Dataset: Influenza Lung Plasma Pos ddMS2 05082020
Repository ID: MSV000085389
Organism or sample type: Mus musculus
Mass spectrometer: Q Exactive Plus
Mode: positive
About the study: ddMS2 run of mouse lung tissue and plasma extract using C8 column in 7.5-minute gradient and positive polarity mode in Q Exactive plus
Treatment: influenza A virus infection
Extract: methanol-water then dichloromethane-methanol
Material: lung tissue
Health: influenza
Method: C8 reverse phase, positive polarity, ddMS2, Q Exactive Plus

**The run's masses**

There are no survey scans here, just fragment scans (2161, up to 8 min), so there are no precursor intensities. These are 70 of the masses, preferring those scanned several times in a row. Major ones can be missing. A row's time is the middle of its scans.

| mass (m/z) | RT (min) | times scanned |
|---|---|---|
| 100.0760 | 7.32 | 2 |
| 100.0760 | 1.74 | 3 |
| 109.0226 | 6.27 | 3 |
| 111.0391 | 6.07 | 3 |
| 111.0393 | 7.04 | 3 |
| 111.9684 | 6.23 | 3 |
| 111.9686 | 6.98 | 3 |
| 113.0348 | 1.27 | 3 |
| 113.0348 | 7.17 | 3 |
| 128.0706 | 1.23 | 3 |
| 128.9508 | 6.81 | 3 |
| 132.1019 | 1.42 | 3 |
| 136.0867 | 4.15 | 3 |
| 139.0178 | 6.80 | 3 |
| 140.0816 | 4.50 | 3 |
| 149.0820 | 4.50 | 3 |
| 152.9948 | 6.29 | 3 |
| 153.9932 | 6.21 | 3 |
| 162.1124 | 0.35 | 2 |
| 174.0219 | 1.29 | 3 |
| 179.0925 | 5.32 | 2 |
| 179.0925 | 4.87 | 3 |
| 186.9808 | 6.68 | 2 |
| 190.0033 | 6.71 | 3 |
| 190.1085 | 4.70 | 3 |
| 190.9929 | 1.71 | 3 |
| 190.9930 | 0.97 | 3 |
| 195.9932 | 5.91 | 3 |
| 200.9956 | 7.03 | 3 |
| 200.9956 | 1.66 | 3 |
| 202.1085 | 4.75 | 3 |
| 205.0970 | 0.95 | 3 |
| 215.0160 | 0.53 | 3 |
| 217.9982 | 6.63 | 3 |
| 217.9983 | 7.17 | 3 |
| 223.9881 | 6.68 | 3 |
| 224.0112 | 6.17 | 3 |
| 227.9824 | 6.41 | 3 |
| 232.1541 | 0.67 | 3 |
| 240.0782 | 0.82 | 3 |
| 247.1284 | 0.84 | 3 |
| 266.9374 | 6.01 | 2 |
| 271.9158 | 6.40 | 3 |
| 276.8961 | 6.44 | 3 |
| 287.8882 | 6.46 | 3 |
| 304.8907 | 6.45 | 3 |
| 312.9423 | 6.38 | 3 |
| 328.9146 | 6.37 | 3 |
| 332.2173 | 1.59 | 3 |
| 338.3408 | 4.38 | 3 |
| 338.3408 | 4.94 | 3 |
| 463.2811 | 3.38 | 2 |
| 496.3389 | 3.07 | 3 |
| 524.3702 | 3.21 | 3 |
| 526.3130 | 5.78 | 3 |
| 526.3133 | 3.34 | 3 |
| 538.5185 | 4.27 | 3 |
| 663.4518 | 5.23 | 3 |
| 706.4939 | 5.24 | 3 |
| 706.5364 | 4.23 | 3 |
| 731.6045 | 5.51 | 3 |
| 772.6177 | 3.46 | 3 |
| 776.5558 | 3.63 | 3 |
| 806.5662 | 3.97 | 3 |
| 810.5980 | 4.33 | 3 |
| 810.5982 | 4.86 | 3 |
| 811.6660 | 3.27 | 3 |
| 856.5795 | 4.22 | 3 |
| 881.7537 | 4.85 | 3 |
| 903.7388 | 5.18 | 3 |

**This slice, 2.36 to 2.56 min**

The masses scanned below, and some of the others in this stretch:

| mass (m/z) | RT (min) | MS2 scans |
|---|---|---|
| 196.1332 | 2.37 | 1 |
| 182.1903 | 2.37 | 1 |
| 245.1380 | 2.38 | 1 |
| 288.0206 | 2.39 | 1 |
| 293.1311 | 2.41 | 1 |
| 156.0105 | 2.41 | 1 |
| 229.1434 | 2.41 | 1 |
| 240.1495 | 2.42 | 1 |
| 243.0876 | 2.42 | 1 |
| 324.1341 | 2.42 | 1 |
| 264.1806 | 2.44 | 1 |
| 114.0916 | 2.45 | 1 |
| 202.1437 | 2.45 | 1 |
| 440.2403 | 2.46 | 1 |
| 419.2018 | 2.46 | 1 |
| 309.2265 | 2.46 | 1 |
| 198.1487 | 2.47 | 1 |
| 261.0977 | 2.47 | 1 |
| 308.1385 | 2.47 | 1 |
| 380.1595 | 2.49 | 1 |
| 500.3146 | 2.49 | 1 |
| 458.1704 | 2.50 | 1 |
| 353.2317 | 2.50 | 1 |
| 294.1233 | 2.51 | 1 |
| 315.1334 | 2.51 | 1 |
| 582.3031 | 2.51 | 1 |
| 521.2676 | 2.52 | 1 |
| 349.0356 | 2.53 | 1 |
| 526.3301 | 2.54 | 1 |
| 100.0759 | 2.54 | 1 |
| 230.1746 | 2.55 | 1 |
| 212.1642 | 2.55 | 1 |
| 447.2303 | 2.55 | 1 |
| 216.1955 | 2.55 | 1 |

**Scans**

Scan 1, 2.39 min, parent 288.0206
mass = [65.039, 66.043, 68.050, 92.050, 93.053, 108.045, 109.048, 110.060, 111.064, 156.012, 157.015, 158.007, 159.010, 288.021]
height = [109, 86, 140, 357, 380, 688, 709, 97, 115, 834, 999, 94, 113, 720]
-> Ion formula C10H11ClN3O3S+; adduct and structure open.
Peaks: 288.021 C10H11ClN3O3S+ (precursor); 159.010 C4H5N3O2S+•; 156.012 C6H6NO2S+ (C4H5ClN2O lost); 110.060 C6H8NO+ (C4H3ClN2O2S lost); 108.045 C6H6NO+ (C4H5ClN2O2S lost); 92.050 C6H6N+ (C4H5ClN2O3S lost); 68.050 C4H6N+; 65.039 C5H5+

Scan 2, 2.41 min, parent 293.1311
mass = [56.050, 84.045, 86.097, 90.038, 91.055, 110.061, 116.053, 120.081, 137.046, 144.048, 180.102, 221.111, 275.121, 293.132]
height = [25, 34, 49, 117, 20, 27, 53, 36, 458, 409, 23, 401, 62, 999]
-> Best ion formula, uncertain: C15H21N2O2S+.
Peaks: 293.132 C15H21N2O2S+ (precursor); 221.111 C12H17N2S+ (C3H4O2 lost); 180.102 C10H14NO2+ (C5H7NS lost); 144.048 C6H10NOS+ (C9H11NO lost); 120.081 C8H10N+ (C7H11NO2S lost); 116.053 C5H10NS+ (C10H11NO2 lost); 110.061 C6H8NO+ (C9H13NOS lost); 91.055 C7H7+; 90.038 C3H8NS+; 86.097 C5H12N+; 84.045 C4H6NO+; 56.050 C3H6N+

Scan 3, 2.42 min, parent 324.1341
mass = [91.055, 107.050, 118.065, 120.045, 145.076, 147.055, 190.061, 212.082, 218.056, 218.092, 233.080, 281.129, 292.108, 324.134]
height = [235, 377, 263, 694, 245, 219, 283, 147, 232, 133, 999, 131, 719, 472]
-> Ion formula C18H18N3O3+; adduct and structure open. A better scan would help confirm this.
Peaks: 324.134 C18H18N3O3+ (precursor); 292.108 C17H14N3O2+ (CH4O lost); 281.129 C17H17N2O2+ (HNCO lost); 233.080 C11H11N3O3+•; 218.056 C10H8N3O3+ (C8H10 lost); 212.082 C12H10N3O+ (C6H8O2 lost); 190.061 C9H8N3O2+ (C9H10O lost); 147.055 C8H7N2O+ (C10H11NO2 lost); 145.076 C9H9N2+ (C9H9NO3 lost); 120.045 C7H6NO+; 118.065 C8H8N+; 107.050 C7H7O+; 91.055 C7H7+

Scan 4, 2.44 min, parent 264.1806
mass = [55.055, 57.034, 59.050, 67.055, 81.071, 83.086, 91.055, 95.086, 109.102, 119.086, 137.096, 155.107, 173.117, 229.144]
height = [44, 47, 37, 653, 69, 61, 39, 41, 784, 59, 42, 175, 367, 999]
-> Tentatively the lipid MG 9:1;O (C12H22O5, [M+NH4]+).
Peaks: 229.144 C12H21O4+ (H2O + NH3 lost); 173.117 C9H17O3+ (C3H9NO2 lost); 155.107 C9H15O2+; 137.096 C9H13O+; 119.086 C9H11+; 109.102 C8H13+; 95.086 C7H11+; 83.086 C6H11+ (C6H15NO5 lost); 81.071 C6H9+; 67.055 C5H7+; 57.034 C3H5O+; 55.055 C4H7+

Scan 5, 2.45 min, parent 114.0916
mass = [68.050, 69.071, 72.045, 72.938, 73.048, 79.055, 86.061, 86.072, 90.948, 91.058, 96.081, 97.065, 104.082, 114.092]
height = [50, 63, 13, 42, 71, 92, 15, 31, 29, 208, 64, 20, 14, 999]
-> C6H12NO+; most likely C6H11NO as [M+H]+. No structure assigned.

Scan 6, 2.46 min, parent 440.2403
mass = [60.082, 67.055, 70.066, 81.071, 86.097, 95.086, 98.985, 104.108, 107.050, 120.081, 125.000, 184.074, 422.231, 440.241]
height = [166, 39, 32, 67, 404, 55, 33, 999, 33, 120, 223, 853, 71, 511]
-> Tentatively the lipid PC 11:0 (C19H38NO8P, [M+H]+).
Peaks: 440.241 C19H39NO8P+ (precursor); 422.231 C19H37NO7P+ (H2O lost); 184.074 C5H15NO4P+; 125.000 C2H6O4P+; 120.081 C8H10N+; 104.108 C5H14NO+; 95.086 C7H11+; 86.097 C5H12N+; 81.071 C6H9+; 60.082 C3H10N+

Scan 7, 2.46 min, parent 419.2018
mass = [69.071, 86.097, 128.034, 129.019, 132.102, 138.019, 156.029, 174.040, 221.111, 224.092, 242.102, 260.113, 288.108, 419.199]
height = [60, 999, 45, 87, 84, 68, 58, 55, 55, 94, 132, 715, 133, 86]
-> Ranked ion formulas (unconfirmed): C18H31N2O9+, score 0.77. The first would be C18H30N2O9 as [M+H]+. If C18H31N2O9+: peaks explained: 288.108 C12H18NO7+, 260.113 C11H18NO6+, 242.102 C11H16NO5+, 174.040 C6H8NO5+, 156.029 C6H6NO4+, 138.019 C6H4NO3+, 132.102 C6H14NO2+, 129.019 C5H5O4+, 128.034 C5H6NO3+, 86.097 C5H12N+, 69.071 C5H9+.

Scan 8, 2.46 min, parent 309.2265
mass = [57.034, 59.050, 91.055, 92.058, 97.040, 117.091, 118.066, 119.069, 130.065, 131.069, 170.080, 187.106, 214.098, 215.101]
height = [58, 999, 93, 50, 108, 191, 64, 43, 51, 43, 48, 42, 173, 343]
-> C15H33O6+; most likely C15H32O6 as [M+H]+. No structure assigned. A better scan would help confirm this.
Peaks: 117.091 C6H13O2+ (C9H20O4 lost); 91.055 C7H7+; 59.050 C3H7O+; 57.034 C3H5O+

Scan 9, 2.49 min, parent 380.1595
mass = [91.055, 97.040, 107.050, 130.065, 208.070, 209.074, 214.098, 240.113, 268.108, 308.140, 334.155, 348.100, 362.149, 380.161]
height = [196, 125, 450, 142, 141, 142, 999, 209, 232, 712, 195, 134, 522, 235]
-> Best ion formula, uncertain: C21H22N3O4+.
Peaks: 380.161 C21H22N3O4+ (precursor); 308.140 C18H18N3O2+ (C3H4O2 lost); 268.108 C15H14N3O2+ (C6H8O2 lost); 240.113 C14H14N3O+ (C7H8O3 lost); 214.098 C12H12N3O+ (C9H10O3 lost); 130.065 C9H8N+; 107.050 C7H7O+; 97.040 C4H5N2O+; 91.055 C7H7+

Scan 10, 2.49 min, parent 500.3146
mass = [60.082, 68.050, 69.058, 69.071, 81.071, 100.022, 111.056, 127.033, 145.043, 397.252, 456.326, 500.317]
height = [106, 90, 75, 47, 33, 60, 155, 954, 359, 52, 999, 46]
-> Small ions: 111.056 C5H7N2O+, 68.050 C4H6N+, 60.082 C3H10N+. Ranked ion formulas (unconfirmed): C25H46N3O5S+, score 0.37.

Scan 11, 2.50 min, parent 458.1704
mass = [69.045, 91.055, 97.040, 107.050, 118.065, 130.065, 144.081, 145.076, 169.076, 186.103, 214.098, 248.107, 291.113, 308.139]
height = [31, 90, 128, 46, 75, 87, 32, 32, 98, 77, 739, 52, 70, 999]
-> Best ion formula, uncertain: C26H24N3O5+.
Peaks: 308.139 C18H18N3O2+ (C8H6O3 lost); 248.107 C17H14NO+; 214.098 C12H12N3O+; 186.103 C11H12N3+; 169.076 C11H9N2+; 130.065 C9H8N+; 118.065 C8H8N+; 107.050 C7H7O+; 97.040 C4H5N2O+; 91.055 C7H7+

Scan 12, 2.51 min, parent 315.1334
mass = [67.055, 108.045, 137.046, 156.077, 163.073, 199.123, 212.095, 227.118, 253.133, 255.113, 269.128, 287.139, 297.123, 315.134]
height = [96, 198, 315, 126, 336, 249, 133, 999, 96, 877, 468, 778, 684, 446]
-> Tentatively C=CC1=C(C)C(=O)NC1=Cc1[nH]c(C=O)c(CCC(=O)O)c1C or a related isomer (C17H18N2O4, [M+H]+).
Structure candidates for C17H18N2O4 [M+H]+, most likely first: C=CC1=C(C)C(=O)NC1=Cc1[nH]c(C=O)c(CCC(=O)O)c1C, p=0.41; C=CC1=C(C)C(=Cc2[nH]c(C=O)c(CCC(=O)O)c2C)NC1=O, p=0.23; none of these, p=0.36
Peaks: 315.134 C17H19N2O4+ (precursor); 297.123 C17H17N2O3+ (H2O lost); 287.139 C16H19N2O3+ (CO lost); 255.113 C15H15N2O2+ (C2H4O2 lost); 227.118 C14H15N2O+ (C3H4O3 lost); 212.095 C13H12N2O+•; 163.073 C5H11N2O4+ (C12H8 lost); 108.045 C6H6NO+; 67.055 C5H7+

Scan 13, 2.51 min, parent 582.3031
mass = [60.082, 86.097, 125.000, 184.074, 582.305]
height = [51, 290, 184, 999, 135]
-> Small ions: 86.097 C5H12N+, 60.082 C3H10N+. Ranked ion formulas (unconfirmed): C31H45NNaO8+, score 0.34.

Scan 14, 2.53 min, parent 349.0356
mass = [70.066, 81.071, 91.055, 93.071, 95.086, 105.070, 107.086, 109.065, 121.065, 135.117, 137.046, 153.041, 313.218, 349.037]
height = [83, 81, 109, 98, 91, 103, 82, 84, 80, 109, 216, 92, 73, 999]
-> Small ions: 137.046 C5H5N4O+, 135.117 C10H15+, 121.065 C8H9O+, 107.086 C8H11+, 105.070 C8H9+, 95.086 C7H11+, 93.071 C7H9+, 91.055 C7H7+, 81.071 C6H9+, 70.066 C4H8N+.

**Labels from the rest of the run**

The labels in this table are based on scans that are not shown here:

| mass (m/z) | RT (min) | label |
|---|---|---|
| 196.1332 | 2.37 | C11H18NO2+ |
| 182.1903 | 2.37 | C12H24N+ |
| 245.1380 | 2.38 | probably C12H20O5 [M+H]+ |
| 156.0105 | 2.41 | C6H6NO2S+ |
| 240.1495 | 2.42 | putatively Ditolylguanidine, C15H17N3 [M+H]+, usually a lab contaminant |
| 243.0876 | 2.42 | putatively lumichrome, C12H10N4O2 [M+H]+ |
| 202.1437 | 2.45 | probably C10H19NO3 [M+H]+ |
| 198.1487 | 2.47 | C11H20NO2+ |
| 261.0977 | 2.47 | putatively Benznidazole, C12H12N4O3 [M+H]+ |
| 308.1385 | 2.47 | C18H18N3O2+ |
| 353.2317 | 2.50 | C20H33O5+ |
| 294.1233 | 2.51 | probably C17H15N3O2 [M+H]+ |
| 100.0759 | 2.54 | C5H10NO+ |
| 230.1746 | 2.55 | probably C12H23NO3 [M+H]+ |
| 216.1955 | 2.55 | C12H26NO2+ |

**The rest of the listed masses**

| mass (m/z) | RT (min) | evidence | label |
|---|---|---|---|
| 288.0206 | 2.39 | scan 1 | C10H11ClN3O3S+ |
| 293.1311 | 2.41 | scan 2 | tentatively C15H21N2O2S+ |
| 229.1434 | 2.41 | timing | probably [M+H-H2O]+ of the molecule that gives 264.1806 (tentatively MG 9:1;O) |
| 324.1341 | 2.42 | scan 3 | probably C18H18N3O3+ |
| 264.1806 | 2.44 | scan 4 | tentatively MG 9:1;O, C12H22O5 [M+NH4]+ |
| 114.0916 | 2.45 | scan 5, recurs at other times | probably C6H11NO [M+H]+ (perhaps background, or a peak's tail) |
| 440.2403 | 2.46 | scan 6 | tentatively PC 11:0, C19H38NO8P [M+H]+ |
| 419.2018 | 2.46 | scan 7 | not assigned |
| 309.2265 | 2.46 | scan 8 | probably C15H32O6 [M+H]+ |
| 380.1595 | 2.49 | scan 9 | tentatively C21H22N3O4+ |
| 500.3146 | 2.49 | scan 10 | not assigned |
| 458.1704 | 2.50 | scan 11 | tentatively C26H24N3O5+ |
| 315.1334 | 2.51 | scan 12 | tentatively C=CC1=C(C)C(=O)NC1=Cc1[nH]c(C=O)c(CCC(=O)O)c1C or an isomer, C17H18N2O4 [M+H]+ |
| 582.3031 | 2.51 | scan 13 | not assigned |
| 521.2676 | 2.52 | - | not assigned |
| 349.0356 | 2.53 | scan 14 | not assigned |
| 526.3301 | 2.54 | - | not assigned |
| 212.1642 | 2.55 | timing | probably [M+H-H2O]+ of the molecule that gives 230.1746 (C12H23NO3) |
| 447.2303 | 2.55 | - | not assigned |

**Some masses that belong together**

- At 2.44 min, 2 masses probably come from one molecule, tentatively MG 9:1;O (C12H22O5): 264.1806 [M+NH4]+ and 229.1434 [M+H-H2O]+.
- At 2.55 min, 2 masses probably come from one molecule, C12H23NO3: 230.1746 [M+H]+ and 212.1642 [M+H-H2O]+.